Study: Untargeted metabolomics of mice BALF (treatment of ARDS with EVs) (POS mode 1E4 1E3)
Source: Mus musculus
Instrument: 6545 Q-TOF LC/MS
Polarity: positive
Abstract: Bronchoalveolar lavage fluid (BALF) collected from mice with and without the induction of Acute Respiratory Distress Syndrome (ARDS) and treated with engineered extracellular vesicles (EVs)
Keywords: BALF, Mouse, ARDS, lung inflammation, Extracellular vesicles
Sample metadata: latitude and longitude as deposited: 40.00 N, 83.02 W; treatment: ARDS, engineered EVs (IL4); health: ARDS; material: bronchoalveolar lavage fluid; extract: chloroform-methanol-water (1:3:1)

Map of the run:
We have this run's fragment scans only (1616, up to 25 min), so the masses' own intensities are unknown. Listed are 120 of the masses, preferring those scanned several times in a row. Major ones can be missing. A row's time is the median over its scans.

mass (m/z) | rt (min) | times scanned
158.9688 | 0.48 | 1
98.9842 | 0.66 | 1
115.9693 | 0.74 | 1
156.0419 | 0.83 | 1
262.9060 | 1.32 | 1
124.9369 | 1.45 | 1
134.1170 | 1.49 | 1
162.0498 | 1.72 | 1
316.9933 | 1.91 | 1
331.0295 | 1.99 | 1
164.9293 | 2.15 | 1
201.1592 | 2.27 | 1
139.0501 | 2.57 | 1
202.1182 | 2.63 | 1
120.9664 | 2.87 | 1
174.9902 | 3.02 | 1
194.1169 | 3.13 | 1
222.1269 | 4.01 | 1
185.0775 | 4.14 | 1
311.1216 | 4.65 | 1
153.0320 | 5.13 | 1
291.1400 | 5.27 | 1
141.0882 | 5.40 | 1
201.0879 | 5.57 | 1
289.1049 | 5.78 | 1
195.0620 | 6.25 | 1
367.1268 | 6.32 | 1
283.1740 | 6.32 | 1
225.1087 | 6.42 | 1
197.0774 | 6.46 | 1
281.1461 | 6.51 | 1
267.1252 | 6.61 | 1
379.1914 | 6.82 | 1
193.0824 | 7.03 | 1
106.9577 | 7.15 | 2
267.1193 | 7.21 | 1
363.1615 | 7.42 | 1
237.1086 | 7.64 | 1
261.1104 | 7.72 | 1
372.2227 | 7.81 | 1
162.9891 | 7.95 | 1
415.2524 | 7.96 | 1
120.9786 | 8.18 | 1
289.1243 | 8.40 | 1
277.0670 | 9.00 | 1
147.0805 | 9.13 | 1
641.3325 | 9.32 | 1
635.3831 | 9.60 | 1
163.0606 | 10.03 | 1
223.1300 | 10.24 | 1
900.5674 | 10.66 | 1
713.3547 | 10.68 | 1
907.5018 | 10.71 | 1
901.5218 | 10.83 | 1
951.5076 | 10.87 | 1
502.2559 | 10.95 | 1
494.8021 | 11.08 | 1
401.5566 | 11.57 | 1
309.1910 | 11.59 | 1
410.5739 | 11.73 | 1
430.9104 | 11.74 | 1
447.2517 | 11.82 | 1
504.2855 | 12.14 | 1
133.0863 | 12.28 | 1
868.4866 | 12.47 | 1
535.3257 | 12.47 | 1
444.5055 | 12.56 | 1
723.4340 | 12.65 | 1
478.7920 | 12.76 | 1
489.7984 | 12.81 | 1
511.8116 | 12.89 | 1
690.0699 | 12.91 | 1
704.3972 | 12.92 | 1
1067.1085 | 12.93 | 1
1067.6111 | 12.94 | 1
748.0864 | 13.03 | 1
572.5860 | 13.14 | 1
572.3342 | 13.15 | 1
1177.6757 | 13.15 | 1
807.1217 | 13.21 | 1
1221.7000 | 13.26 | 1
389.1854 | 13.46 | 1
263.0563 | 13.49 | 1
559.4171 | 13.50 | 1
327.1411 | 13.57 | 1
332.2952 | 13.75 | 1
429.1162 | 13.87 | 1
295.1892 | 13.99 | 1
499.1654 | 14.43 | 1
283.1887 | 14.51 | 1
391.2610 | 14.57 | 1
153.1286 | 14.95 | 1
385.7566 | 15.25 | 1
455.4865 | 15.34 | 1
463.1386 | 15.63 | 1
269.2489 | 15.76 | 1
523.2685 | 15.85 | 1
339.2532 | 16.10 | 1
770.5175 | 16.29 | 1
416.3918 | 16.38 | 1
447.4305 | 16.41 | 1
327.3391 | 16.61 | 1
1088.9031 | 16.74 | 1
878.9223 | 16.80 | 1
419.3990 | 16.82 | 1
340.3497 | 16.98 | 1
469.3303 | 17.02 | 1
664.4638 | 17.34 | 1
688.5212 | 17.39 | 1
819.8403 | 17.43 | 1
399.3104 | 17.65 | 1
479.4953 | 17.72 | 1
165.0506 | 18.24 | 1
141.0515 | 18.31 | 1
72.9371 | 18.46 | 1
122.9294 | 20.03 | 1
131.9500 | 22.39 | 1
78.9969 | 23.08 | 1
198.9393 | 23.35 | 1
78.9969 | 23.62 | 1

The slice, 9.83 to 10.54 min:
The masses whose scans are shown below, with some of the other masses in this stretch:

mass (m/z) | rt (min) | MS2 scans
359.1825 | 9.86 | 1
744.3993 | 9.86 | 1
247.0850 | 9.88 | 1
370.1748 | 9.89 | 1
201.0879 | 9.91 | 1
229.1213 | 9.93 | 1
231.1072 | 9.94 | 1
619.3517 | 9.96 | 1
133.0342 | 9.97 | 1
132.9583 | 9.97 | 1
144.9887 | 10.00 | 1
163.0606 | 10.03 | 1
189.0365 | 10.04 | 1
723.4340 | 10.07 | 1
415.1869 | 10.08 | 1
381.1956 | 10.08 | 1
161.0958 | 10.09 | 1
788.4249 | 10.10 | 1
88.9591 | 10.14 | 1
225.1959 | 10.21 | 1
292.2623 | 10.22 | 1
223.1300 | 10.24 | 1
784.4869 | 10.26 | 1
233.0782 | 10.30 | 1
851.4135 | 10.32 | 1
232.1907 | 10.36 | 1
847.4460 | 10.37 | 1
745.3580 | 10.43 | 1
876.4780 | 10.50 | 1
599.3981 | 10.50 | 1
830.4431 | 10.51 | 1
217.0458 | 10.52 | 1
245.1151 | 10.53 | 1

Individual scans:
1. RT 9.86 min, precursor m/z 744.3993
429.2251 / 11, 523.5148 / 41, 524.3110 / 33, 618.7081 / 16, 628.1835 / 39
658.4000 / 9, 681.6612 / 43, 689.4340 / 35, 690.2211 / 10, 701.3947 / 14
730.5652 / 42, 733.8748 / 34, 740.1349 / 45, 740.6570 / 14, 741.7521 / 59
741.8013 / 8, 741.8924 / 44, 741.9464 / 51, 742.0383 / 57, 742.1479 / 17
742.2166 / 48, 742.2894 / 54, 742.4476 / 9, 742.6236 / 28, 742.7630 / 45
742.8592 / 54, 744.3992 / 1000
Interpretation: Losses from the precursor: HNCO to 701.3947, C3H2O3 to 658.4000. No formula scored well. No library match.

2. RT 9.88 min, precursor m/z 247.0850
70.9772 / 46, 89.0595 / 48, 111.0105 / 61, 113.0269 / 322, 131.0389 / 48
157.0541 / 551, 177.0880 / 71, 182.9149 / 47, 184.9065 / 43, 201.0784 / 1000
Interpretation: Probably not a sample metabolite as such: calcium adduct ion, CaC9H19O5+. Estimated probability 0.79.

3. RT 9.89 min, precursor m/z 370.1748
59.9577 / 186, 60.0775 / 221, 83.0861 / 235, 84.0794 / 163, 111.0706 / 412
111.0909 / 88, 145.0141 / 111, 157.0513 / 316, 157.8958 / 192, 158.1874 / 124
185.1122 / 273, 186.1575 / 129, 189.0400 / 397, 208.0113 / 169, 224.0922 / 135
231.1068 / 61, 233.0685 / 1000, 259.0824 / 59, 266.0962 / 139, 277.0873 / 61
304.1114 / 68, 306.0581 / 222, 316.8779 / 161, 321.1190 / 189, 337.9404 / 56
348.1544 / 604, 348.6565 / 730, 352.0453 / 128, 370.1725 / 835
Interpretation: Ion formula probably C20H24N3O4+. Some main peaks are unassigned, so the spectrum may be mixed.

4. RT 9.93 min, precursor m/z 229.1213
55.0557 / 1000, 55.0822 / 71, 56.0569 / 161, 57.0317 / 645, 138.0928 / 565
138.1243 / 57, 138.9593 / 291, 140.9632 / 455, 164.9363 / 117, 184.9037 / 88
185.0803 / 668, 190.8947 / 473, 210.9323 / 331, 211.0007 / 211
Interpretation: Ion formula probably C15H17O2+. A better scan would help confirm this. Some main peaks are unassigned, so the spectrum may be mixed.

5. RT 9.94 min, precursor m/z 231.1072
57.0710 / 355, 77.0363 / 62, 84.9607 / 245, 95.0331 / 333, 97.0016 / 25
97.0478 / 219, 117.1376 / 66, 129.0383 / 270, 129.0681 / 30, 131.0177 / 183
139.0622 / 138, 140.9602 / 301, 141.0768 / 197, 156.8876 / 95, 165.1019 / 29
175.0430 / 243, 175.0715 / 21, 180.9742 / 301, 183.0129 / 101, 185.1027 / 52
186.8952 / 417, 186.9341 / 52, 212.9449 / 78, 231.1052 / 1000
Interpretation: Losses from the precursor: CH2O2 to 185.1027. No formula scored well. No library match.

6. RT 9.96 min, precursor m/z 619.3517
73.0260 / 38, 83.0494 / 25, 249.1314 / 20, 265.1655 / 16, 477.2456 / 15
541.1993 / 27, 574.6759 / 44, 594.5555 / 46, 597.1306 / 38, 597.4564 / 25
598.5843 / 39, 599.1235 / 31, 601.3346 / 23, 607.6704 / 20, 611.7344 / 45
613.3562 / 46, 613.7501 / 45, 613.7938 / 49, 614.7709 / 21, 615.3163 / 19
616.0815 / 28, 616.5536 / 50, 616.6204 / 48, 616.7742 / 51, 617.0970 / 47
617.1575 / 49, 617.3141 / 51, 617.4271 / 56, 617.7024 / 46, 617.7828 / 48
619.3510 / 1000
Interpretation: Ion formula probably C27H55O15+. Another ion of the same compound would help confirm this.

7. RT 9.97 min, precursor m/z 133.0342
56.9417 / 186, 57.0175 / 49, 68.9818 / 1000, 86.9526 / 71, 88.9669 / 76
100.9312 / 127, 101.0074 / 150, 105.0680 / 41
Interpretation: Probably not a sample metabolite as such: magnesium adduct ion, MgC3H9O4+. Estimated probability 0.74.

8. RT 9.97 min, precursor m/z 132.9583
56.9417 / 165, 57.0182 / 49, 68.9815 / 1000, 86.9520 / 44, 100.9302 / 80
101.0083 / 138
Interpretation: Likely inorganic or metal-containing ion. Estimated probability 0.80.

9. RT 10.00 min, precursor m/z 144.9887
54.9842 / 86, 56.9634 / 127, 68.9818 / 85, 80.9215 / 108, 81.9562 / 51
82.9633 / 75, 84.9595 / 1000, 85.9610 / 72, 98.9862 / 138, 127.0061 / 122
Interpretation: Likely inorganic or metal-containing ion. Estimated probability 0.80.

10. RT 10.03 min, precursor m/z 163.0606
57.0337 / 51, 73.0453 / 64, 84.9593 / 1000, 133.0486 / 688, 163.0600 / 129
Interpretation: Ion formula probably C6H11O5+. Some main peaks are unassigned, so the spectrum may be mixed.

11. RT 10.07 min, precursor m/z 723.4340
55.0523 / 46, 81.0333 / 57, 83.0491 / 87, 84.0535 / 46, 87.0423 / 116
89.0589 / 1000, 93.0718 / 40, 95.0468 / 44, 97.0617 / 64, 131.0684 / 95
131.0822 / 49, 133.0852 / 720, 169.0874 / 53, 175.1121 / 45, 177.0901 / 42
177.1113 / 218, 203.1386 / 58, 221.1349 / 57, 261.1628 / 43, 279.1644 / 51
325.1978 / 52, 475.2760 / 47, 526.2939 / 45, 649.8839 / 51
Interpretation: Ion formula probably C32H67O17+. Another ion of the same compound would help confirm this. Estimated probability 0.66.
Assigned peaks:
  81.0333 = C5H5O+
  83.0491 = C5H7O+
  89.0589 = C4H9O2+
  133.0852 = C6H13O3+
  175.1121 = C12H15O+
  177.0901 = C11H13O2+
  177.1113 = C8H17O4+
  261.1628 = C20H21+
  325.1978 = C18H29O5+
  475.2760 = C20H43O12+

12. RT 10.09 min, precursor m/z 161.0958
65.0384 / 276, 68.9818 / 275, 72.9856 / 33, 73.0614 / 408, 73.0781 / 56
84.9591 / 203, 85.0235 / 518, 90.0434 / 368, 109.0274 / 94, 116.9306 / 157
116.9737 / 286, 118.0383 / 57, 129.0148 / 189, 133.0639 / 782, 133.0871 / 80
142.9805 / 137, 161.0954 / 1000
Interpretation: Ion formula probably C11H13O+. Some main peaks are unassigned, so the spectrum may be mixed.

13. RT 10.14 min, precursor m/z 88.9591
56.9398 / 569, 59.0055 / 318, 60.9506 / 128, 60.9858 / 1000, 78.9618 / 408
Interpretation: Likely inorganic or metal-containing ion. Estimated probability 0.80.

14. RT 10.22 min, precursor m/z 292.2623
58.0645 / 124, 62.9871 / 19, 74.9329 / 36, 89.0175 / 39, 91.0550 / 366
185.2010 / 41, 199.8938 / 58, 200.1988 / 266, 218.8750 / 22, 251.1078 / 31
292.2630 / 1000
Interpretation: Ion formula probably C19H34NO+. A better scan would help confirm this. Estimated probability 0.82.
Assigned peaks:
  58.0645 = C3H8N+
  91.0550 = C7H7+
  200.1988 = C12H26NO+
  292.2630 = precursor

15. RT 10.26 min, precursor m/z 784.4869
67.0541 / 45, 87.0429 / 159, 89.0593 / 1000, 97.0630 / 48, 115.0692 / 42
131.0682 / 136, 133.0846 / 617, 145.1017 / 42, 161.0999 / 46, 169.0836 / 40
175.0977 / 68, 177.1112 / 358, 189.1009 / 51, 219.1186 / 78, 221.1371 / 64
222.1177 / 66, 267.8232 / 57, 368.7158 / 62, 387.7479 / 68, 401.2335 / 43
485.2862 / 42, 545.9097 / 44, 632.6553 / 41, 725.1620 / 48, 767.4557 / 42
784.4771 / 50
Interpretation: [M+NH4]+ of C34H70O18, probably HO-PEG17-OH, OCCOCCOCCOCCOCCOCCOCCOCCOCCOCCOCCOCCOCCOCCOCCOCCOCCO. Estimated probability 0.82. Likely class: Organooxygen compounds.
Assigned peaks:
  67.0541 = C5H7+
  87.0429 = C4H7O2+
  89.0593 = C4H9O2+
  133.0846 = C6H13O3+
  145.1017 = C11H13+
  177.1112 = C8H17O4+
  221.1371 = C10H21O5+
  767.4557 = C34H71O18+
Chance of each structure for C34H70O18 [M+NH4]+:
  HO-PEG17-OH, OCCOCCOCCOCCOCCOCCOCCOCCOCCOCCOCCOCCOCCOCCOCCOCCOCCO (0.82)
  other (0.18)

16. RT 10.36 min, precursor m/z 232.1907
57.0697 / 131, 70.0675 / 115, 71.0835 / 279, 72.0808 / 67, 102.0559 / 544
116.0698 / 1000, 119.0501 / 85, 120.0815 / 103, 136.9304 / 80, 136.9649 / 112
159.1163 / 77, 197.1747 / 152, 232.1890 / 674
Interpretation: Ion formula probably C12H26NO3+. Estimated probability 0.75.
Assigned peaks:
  57.0697 = C4H9+
  72.0808 = C4H10N+
  116.0698 = C5H10NO2+
  120.0815 = C8H10N+
  232.1890 = precursor

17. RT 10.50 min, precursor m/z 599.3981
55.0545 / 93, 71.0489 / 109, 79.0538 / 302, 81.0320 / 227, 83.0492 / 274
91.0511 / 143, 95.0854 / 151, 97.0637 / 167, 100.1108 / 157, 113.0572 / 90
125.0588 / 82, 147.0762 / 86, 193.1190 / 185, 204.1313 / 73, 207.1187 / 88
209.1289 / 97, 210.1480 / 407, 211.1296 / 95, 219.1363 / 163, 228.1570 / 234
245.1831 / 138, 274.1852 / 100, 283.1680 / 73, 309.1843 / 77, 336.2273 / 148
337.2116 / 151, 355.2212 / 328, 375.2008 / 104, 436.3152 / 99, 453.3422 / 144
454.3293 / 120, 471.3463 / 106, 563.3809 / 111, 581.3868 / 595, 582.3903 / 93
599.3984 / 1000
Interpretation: Likely formula C30H54N4O8 ([M+H]+, ion C30H55N4O8+). A better scan would help confirm this. Estimated probability 0.90.
Assigned peaks:
  55.0545 = C4H7+
  71.0489 = C4H7O+
  79.0538 = C6H7+
  81.0320 = C3H3N3+•
  83.0492 = C5H7O+
  91.0511 = C2H7N2O2+
  95.0854 = C7H11+
  97.0637 = C6H9O+
  100.1108 = C6H14N+
  125.0588 = C7H9O2+
  147.0762 = C5H11N2O3+
  193.1190 = C7H17N2O4+
  209.1289 = C11H17N2O2+
  210.1480 = C12H20NO2+
  211.1296 = C7H19N2O5+
  219.1363 = C14H19O2+
  283.1680 = C19H23O2+
  309.1843 = C21H25O2+
  336.2273 = C18H30N3O3+
  337.2116 = C18H29N2O4+
  355.2212 = C18H31N2O5+
  375.2008 = C18H31O8+
  436.3152 = C24H42N3O4+
  453.3422 = C24H45N4O4+
  471.3463 = C28H45N3O3+•
  563.3809 = C30H51N4O6+
  581.3868 = C30H53N4O7+
  599.3984 = precursor
Chance of each structure for C30H54N4O8 [M+H]+:
  O=C(O)CCCCC(=O)NCCCCCCNC(=O)CCCCC(=O)NCCCCCCNC(=O)CCCCC(=O)O (in silico) (0.11)
  O=C(O)CCCCCNC(=O)CCCCCNC(=O)CCCCCNC(=O)CCCCCNC(=O)CCCCC(=O)O (0.05)
  O=C(O)CCCCCNC(=O)CCCCCNC(=O)CCCCC(=O)NCCCCCC(=O)NCCCCCC(=O)O (0.03)
  other (0.81)

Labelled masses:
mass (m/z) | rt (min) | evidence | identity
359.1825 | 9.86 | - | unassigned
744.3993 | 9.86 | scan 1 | unassigned
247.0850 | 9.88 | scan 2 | probably a calcium adduct ion
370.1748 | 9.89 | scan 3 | tentatively C20H24N3O4+ (the spectrum may be mixed)
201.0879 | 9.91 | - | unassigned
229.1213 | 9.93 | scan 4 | tentatively C15H17O2+ (the spectrum may be mixed)
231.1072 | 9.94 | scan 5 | unassigned
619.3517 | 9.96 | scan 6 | tentatively C27H55O15+
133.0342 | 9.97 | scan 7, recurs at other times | probably a magnesium adduct ion (perhaps background, or a peak's tail)
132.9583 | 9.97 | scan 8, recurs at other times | probably an inorganic or metal-containing ion (perhaps background, or a peak's tail)
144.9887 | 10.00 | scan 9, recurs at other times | probably an inorganic or metal-containing ion (perhaps background, or a peak's tail)
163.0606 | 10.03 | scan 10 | tentatively C6H11O5+ (the spectrum may be mixed)
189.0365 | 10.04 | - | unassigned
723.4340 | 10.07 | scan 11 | tentatively C32H67O17+
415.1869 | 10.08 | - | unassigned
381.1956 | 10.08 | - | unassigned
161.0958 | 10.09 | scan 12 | tentatively C11H13O+ (the spectrum may be mixed)
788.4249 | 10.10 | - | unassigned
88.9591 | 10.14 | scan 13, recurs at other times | probably an inorganic or metal-containing ion (perhaps background, or a peak's tail)
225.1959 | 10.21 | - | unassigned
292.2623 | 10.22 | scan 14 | tentatively C19H34NO+
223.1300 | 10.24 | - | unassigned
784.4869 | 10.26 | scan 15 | likely HO-PEG17-OH, C34H70O18 [M+NH4]+, usually a lab contaminant
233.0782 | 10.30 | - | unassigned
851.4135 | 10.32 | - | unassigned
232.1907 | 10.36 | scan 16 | tentatively C12H26NO3+
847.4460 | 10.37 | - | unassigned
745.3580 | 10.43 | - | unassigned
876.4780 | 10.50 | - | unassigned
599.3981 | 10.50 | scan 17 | probably C30H54N4O8 [M+H]+
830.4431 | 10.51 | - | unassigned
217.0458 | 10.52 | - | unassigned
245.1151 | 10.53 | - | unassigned